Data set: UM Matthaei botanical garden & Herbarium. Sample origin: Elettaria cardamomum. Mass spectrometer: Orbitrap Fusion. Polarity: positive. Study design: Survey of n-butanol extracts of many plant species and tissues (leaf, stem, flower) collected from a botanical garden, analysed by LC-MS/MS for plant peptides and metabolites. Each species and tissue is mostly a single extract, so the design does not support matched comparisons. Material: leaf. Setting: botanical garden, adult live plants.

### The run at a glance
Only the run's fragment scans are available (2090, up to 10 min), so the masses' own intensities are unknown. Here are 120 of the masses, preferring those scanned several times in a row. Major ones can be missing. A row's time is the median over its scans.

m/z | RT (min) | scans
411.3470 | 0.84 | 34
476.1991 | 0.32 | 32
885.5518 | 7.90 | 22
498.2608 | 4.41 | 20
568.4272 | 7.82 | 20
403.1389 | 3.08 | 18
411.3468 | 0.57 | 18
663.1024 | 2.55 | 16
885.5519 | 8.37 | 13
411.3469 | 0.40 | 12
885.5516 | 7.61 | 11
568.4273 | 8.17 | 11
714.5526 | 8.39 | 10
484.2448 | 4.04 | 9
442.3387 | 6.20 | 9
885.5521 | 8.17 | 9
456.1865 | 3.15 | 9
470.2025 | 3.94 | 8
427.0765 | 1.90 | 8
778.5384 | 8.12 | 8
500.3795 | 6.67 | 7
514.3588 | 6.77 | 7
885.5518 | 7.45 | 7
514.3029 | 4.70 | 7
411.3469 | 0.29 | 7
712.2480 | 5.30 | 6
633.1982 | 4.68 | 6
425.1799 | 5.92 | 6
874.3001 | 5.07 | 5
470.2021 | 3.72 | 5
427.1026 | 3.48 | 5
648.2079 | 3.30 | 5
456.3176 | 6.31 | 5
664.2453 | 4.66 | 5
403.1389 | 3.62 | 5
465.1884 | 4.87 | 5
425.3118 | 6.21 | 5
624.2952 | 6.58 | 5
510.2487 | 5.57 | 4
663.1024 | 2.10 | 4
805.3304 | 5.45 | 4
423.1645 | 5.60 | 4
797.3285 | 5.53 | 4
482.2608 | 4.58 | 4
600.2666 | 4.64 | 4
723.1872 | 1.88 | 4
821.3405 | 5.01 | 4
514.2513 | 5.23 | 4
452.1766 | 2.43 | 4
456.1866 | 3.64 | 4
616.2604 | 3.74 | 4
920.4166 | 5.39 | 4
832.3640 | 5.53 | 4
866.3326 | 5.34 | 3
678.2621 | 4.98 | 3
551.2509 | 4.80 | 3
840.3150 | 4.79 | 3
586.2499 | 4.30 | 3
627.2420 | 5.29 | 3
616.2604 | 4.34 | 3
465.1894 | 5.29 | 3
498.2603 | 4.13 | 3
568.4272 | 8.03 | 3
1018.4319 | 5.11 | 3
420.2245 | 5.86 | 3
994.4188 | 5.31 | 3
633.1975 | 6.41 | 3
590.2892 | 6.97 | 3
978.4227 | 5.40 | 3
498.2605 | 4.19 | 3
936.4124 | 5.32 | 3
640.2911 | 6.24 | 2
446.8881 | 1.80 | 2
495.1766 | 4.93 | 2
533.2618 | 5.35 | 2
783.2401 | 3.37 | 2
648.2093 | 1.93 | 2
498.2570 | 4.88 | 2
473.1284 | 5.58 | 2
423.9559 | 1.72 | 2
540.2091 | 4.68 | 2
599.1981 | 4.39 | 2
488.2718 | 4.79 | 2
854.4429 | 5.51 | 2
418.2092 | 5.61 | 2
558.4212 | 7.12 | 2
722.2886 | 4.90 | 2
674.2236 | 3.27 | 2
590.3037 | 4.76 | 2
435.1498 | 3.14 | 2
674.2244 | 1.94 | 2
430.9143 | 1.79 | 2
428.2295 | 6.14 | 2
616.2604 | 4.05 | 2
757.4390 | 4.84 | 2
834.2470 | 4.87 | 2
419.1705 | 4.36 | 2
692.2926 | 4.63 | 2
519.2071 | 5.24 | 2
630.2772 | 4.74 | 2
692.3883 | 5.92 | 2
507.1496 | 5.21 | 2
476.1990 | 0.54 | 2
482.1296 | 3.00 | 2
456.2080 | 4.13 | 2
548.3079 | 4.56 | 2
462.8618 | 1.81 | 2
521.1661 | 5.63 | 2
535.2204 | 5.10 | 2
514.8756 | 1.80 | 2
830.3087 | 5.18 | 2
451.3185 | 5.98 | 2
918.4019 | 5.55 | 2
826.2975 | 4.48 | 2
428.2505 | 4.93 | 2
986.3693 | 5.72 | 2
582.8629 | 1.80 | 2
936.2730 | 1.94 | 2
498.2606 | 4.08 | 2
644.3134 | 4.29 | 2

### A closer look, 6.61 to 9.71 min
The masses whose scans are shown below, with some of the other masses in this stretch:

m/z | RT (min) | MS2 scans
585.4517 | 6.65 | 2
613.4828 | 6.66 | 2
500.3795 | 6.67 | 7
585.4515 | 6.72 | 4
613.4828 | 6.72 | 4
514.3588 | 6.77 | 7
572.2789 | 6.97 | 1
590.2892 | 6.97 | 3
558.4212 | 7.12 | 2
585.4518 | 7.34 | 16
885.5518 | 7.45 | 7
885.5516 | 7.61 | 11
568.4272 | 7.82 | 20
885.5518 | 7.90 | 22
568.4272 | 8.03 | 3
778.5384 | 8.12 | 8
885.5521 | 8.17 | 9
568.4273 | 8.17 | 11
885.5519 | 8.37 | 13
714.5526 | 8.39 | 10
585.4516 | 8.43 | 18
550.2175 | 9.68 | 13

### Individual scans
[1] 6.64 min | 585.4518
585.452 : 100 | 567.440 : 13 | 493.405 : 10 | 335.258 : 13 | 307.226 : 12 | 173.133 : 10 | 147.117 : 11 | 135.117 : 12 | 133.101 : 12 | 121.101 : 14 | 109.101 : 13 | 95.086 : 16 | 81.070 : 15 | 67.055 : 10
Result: The ion is C37H61O5+. (p = 0.96).
Fragment ions:
67.055 = C5H7+
81.070 = C6H9+
95.086 = C7H11+
109.101 = C8H13+
121.101 = C9H13+
133.101 = C10H13+
135.117 = C10H15+
147.117 = C11H15+
173.133 = C13H17+
307.226 = C19H31O3+
335.258 = C21H35O3+
493.405 = C34H53O2+ (C3H8O3 lost)
567.440 = C37H59O4+ (H2O lost)
585.452 = C37H61O5+ (precursor)

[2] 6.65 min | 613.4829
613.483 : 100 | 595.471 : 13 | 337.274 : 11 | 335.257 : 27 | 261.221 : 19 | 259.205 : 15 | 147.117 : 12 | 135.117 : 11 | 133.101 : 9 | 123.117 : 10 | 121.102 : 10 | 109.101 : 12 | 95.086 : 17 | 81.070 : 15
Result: The ion is C39H65O5+. (p = 1.00).
Fragment ions:
81.070 = C6H9+
95.086 = C7H11+
109.101 = C8H13+
121.102 = C9H13+
123.117 = C9H15+
133.101 = C10H13+
135.117 = C10H15+
147.117 = C11H15+
259.205 = C18H27O+
261.221 = C18H29O+
335.257 = C21H35O3+
337.274 = C21H37O3+
595.471 = C39H63O4+ (H2O lost)
613.483 = C39H65O5+ (precursor)

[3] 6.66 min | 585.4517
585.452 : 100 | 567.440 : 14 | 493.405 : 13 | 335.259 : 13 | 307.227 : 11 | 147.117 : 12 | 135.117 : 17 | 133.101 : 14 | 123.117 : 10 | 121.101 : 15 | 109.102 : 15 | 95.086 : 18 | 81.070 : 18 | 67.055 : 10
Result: The ion is C37H61O5+. (p = 0.96).
Fragment ions:
67.055 = C5H7+
81.070 = C6H9+
95.086 = C7H11+
109.102 = C8H13+
121.101 = C9H13+
123.117 = C9H15+
133.101 = C10H13+
135.117 = C10H15+
147.117 = C11H15+
307.227 = C19H31O3+
335.259 = C21H35O3+
493.405 = C34H53O2+ (C3H8O3 lost)
567.440 = C37H59O4+ (H2O lost)
585.452 = C37H61O5+ (precursor)

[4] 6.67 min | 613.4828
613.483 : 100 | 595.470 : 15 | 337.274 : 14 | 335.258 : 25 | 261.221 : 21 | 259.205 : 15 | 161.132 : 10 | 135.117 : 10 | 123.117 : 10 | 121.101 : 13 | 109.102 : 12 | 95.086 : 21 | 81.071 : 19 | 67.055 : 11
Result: The ion is C39H65O5+. (p = 1.00).
Fragment ions:
67.055 = C5H7+
81.071 = C6H9+
95.086 = C7H11+
109.102 = C8H13+
121.101 = C9H13+
123.117 = C9H15+
135.117 = C10H15+
161.132 = C12H17+
259.205 = C18H27O+
261.221 = C18H29O+
335.258 = C21H35O3+
337.274 = C21H37O3+
595.470 = C39H63O4+ (H2O lost)
613.483 = C39H65O5+ (precursor)

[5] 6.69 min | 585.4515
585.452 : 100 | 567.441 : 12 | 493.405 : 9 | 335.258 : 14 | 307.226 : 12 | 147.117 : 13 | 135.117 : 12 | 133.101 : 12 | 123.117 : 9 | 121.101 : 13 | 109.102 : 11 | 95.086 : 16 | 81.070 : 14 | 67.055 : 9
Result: Best ion formula, uncertain: C37H61O5+. (p = 0.55).
Fragment ions:
67.055 = C5H7+
81.070 = C6H9+
95.086 = C7H11+
109.102 = C8H13+
121.101 = C9H13+
123.117 = C9H15+
133.101 = C10H13+
135.117 = C10H15+
147.117 = C11H15+
307.226 = C19H31O3+
335.258 = C21H35O3+
493.405 = C34H53O2+ (C3H8O3 lost)
567.441 = C37H59O4+ (H2O lost)
585.452 = C37H61O5+ (precursor)

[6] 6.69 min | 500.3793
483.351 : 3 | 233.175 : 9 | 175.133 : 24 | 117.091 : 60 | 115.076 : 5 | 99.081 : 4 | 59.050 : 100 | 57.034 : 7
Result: [M+NH4]+ of C24H50O9, probably PPG (8), CC(O)COC(C)COC(C)COC(C)COC(C)COC(C)COC(C)COC(C)CO. (p = 0.72).
Chance of each structure for C24H50O9 [M+NH4]+:
72% PPG (8), CC(O)COC(C)COC(C)COC(C)COC(C)COC(C)COC(C)COC(C)CO
6% CC(O)COC(C)COC(C)COC(C)COCC(C)OCC(C)OCC(C)OCC(C)O
22% other
Fragment ions:
57.034 = C3H5O+
59.050 = C3H7O+
99.081 = C6H11O+
115.076 = C6H11O2+
117.091 = C6H13O2+
175.133 = C9H19O3+
233.175 = C12H25O4+

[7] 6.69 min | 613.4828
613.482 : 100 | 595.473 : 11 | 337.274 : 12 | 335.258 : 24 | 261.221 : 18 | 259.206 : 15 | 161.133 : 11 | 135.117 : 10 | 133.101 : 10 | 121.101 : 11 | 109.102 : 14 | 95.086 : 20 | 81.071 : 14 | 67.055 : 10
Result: The ion is C39H65O5+. (p = 1.00).
Fragment ions:
67.055 = C5H7+
81.071 = C6H9+
95.086 = C7H11+
109.102 = C8H13+
121.101 = C9H13+
133.101 = C10H13+
135.117 = C10H15+
161.133 = C12H17+
259.206 = C18H27O+
261.221 = C18H29O+
335.258 = C21H35O3+
337.274 = C21H37O3+
595.473 = C39H63O4+ (H2O lost)
613.482 = C39H65O5+ (precursor)

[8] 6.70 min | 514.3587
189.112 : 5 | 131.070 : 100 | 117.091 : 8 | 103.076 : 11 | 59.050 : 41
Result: C24H52NO10+; most likely C24H48O10 as [M+NH4]+. No structure assigned. (p = 0.98).
Chance of each structure for C24H48O10 [M+NH4]+:
16% CC(O)COC(C)COC(C)COC(C)COC(C)COC(C)COC(C)COC(C)C(=O)O (in silico)
8% CC(O)COC(C)COC(C)COC(C)C(=O)OC(C)COC(C)COC(C)COC(C)CO
4% CC(O)COC(C)COC(C)COC(C)COC(C)COC(C)COC(C)COCCC(=O)O
72% other
Fragment ions:
59.050 = C3H7O+
103.076 = C5H11O2+
117.091 = C6H13O2+
131.070 = C6H11O3+
189.112 = C9H17O4+

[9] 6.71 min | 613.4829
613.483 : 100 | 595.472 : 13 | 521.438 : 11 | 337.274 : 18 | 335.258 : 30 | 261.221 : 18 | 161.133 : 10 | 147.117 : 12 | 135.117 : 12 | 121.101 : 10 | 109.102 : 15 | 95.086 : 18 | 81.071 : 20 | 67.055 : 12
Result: The ion is C39H65O5+. (p = 1.00).
Fragment ions:
67.055 = C5H7+
81.071 = C6H9+
95.086 = C7H11+
109.102 = C8H13+
121.101 = C9H13+
135.117 = C10H15+
147.117 = C11H15+
161.133 = C12H17+
261.221 = C18H29O+
335.258 = C21H35O3+
337.274 = C21H37O3+
521.438 = C36H57O2+ (C3H8O3 lost)
595.472 = C39H63O4+ (H2O lost)
613.483 = C39H65O5+ (precursor)

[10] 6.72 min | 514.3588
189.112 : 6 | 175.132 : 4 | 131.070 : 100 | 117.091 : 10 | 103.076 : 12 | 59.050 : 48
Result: C24H52NO10+; most likely C24H48O10 as [M+NH4]+. No structure assigned. (p = 0.98).
Chance of each structure for C24H48O10 [M+NH4]+:
16% CC(O)COC(C)COC(C)COC(C)COC(C)COC(C)COC(C)COC(C)C(=O)O (in silico)
8% CC(O)COC(C)COC(C)COC(C)C(=O)OC(C)COC(C)COC(C)COC(C)CO
4% CC(O)COC(C)COC(C)COC(C)COC(C)COC(C)COC(C)COCCC(=O)O
72% other
Fragment ions:
59.050 = C3H7O+
103.076 = C5H11O2+
117.091 = C6H13O2+
131.070 = C6H11O3+
189.112 = C9H17O4+

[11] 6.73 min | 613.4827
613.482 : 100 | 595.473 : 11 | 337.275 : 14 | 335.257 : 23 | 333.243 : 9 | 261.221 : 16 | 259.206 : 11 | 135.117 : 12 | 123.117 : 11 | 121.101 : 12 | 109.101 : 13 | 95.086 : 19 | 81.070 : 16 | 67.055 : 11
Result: The ion is C39H65O5+. (p = 1.00). Likely class: Glycerolipids.
Fragment ions:
67.055 = C5H7+
81.070 = C6H9+
95.086 = C7H11+
109.101 = C8H13+
121.101 = C9H13+
123.117 = C9H15+
135.117 = C10H15+
259.206 = C18H27O+
261.221 = C18H29O+
333.243 = C21H33O3+
335.257 = C21H35O3+
337.275 = C21H37O3+
595.473 = C39H63O4+ (H2O lost)
613.482 = C39H65O5+ (precursor)

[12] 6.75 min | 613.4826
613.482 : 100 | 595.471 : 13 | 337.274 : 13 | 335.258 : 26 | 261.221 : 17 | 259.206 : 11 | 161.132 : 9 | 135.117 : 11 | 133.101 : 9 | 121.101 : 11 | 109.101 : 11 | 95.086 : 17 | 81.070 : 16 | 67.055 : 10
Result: The ion is C39H65O5+. (p = 1.00).
Fragment ions:
67.055 = C5H7+
81.070 = C6H9+
95.086 = C7H11+
109.101 = C8H13+
121.101 = C9H13+
133.101 = C10H13+
135.117 = C10H15+
161.132 = C12H17+
259.206 = C18H27O+
261.221 = C18H29O+
335.258 = C21H35O3+
337.274 = C21H37O3+
595.471 = C39H63O4+ (H2O lost)
613.482 = C39H65O5+ (precursor)

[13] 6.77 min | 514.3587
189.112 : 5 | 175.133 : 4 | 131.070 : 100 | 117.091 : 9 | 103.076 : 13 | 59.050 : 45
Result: C24H52NO10+; most likely C24H48O10 as [M+NH4]+. No structure assigned. (p = 0.98).
Chance of each structure for C24H48O10 [M+NH4]+:
16% CC(O)COC(C)COC(C)COC(C)COC(C)COC(C)COC(C)COC(C)C(=O)O (in silico)
8% CC(O)COC(C)COC(C)COC(C)C(=O)OC(C)COC(C)COC(C)COC(C)CO
4% CC(O)COC(C)COC(C)COC(C)COC(C)COC(C)COC(C)COCCC(=O)O
72% other
Fragment ions:
59.050 = C3H7O+
103.076 = C5H11O2+
117.091 = C6H13O2+
131.070 = C6H11O3+
189.112 = C9H17O4+

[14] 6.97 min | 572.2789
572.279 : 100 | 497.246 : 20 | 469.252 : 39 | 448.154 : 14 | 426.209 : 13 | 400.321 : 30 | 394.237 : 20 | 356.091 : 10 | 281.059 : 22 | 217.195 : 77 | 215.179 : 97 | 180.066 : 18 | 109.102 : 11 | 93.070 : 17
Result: Tentative formulas, best first: C31H43NO7P+, score 0.43; C30H42N3O6S+, score 0.08. Losses from the precursor: C2H5NO2 to 497.246. By mass alone: 109.102 C8H13+, 93.070 C7H9+.

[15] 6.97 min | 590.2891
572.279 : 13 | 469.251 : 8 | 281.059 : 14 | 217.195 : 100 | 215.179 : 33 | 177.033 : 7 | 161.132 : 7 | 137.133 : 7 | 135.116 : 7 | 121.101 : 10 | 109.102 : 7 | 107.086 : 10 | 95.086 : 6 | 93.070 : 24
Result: Best ion formula, uncertain: C30H44N3O7S+. (p = 0.63).
Fragment ions:
93.070 = C7H9+
95.086 = C7H11+
107.086 = C8H11+
109.102 = C8H13+
121.101 = C9H13+
135.116 = C10H15+
137.133 = C10H17+
161.132 = C12H17+
215.179 = C16H23+
217.195 = C16H25+
469.251 = C27H37N2O3S+ (C3H7NO4 lost)
572.279 = C30H42N3O6S+ (H2O lost)

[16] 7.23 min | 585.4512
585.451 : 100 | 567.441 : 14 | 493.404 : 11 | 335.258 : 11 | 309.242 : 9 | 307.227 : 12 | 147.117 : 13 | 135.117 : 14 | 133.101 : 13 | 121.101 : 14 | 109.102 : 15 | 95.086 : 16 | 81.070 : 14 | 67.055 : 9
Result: Best ion formula, uncertain: C37H61O5+.
Fragment ions:
67.055 = C5H7+
81.070 = C6H9+
95.086 = C7H11+
109.102 = C8H13+
121.101 = C9H13+
133.101 = C10H13+
135.117 = C10H15+
147.117 = C11H15+
307.227 = C19H31O3+
309.242 = C19H33O3+
335.258 = C21H35O3+
493.404 = C34H53O2+ (C3H8O3 lost)
567.441 = C37H59O4+ (H2O lost)
585.451 = C37H61O5+ (precursor)

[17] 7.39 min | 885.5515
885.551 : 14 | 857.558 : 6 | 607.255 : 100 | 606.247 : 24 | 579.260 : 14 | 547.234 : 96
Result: [M+H]+ of C55H72N4O6; a weak lead is Pheophytin-b, C=Cc1c(C)c2cc3nc(c4c5[nH]c(cc6nc(cc1[nH]2)C(C=O)=C6CC)c(C)c5C(=O)C4C(=O)OC)C(CCC(=O)OCC=C(C)CCCC(C)CCCC(C)CCCC(C)C)C3C or something close to it. (p = 0.67).
Fragment ions:
547.234 = C33H31N4O4+
579.260 = C34H35N4O5+
606.247 = C35H34N4O6+•
607.255 = C35H35N4O6+
857.558 = C54H73N4O5+ (CO lost)
885.551 = C55H73N4O6+ (precursor)

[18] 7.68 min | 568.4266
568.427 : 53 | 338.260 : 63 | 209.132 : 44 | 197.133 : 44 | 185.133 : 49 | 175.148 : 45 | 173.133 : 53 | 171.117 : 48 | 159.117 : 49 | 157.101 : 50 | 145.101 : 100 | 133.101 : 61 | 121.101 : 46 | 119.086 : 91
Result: Tentative formulas, best first: C38H54N3O+, score 0.15. By mass alone: 173.133 C13H17+, 171.117 C13H15+, 159.117 C12H15+, 157.101 C12H13+, 145.101 C11H13+, 133.101 C10H13+, 121.101 C9H13+, 119.086 C9H11+.

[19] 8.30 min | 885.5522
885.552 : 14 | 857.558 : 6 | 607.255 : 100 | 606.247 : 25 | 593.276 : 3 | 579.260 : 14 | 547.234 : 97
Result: [M+H]+ of C55H72N4O6; a weak lead is Pheophytin-b, C=Cc1c(C)c2cc3nc(c4c5[nH]c(cc6nc(cc1[nH]2)C(C=O)=C6CC)c(C)c5C(=O)C4C(=O)OC)C(CCC(=O)OCC=C(C)CCCC(C)CCCC(C)CCCC(C)C)C3C or something close to it. (p = 0.67).
Fragment ions:
547.234 = C33H31N4O4+
579.260 = C34H35N4O5+
606.247 = C35H34N4O6+•
607.255 = C35H35N4O6+
857.558 = C54H73N4O5+ (CO lost)
885.552 = C55H73N4O6+ (precursor)

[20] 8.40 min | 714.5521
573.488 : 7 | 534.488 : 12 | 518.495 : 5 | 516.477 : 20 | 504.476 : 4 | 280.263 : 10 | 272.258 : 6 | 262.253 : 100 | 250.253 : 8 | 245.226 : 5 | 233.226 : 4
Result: A weak lead: HexCer 34:2;O3, C40H75NO9, [M+H]+. (p = 0.63).
Fragment ions:
233.226 = C17H29+
245.226 = C18H29+
250.253 = C17H32N+
262.253 = C18H32N+
272.258 = C16H34NO2+
280.263 = C18H34NO+
516.477 = C34H62NO2+ (C6H14O7 lost)
518.495 = C34H64NO2+ (C6H12O7 lost)
534.488 = C34H64NO3+ (C6H12O6 lost)
573.488 = C37H65O4+

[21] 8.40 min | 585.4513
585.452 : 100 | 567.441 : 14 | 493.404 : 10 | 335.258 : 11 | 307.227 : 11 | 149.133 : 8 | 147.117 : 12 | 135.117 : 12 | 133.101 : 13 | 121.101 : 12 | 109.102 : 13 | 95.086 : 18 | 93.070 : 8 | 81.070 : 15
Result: Best ion formula, uncertain: C37H61O5+.
Fragment ions:
81.070 = C6H9+
93.070 = C7H9+
95.086 = C7H11+
109.102 = C8H13+
121.101 = C9H13+
133.101 = C10H13+
135.117 = C10H15+
147.117 = C11H15+
149.133 = C11H17+
307.227 = C19H31O3+
335.258 = C21H35O3+
493.404 = C34H53O2+ (C3H8O3 lost)
567.441 = C37H59O4+ (H2O lost)
585.452 = C37H61O5+ (precursor)

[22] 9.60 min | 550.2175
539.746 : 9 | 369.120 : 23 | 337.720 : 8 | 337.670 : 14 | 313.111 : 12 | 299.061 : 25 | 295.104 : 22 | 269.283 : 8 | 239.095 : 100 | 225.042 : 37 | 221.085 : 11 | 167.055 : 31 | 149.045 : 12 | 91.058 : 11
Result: Likely siloxane background ion. (p = 0.95)

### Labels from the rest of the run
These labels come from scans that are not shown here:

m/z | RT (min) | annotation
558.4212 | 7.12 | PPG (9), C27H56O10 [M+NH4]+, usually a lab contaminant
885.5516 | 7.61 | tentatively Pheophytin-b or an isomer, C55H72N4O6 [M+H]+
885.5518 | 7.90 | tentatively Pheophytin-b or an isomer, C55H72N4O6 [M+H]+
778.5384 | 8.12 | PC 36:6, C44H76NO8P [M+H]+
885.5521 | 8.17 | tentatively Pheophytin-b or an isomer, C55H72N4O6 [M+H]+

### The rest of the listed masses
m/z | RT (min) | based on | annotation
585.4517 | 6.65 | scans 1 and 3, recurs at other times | C37H61O5+ (perhaps background, or a peak's tail)
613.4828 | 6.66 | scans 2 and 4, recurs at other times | C39H65O5+ (perhaps background, or a peak's tail)
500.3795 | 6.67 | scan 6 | likely PPG (8), C24H50O9 [M+NH4]+, usually a lab contaminant
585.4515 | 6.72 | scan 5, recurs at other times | tentatively C37H61O5+ (perhaps background, or a peak's tail)
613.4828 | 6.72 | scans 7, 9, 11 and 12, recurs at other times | C39H65O5+ (perhaps background, or a peak's tail)
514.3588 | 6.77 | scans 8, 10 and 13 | probably C24H48O10 [M+NH4]+
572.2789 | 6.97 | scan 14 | unlabelled
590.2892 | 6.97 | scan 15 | tentatively C30H44N3O7S+
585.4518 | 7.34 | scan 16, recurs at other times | tentatively C37H61O5+ (perhaps background, or a peak's tail)
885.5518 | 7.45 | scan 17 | tentatively Pheophytin-b or an isomer, C55H72N4O6 [M+H]+
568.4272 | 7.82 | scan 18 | unlabelled
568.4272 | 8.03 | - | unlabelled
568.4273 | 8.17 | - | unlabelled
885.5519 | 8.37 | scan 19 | tentatively Pheophytin-b or an isomer, C55H72N4O6 [M+H]+
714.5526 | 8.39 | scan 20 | tentatively HexCer 34:2;O3, C40H75NO9 [M+H]+
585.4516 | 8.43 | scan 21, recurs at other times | tentatively C37H61O5+ (perhaps background, or a peak's tail)
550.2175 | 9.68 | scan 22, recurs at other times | probably a siloxane background ion (perhaps background, or a peak's tail)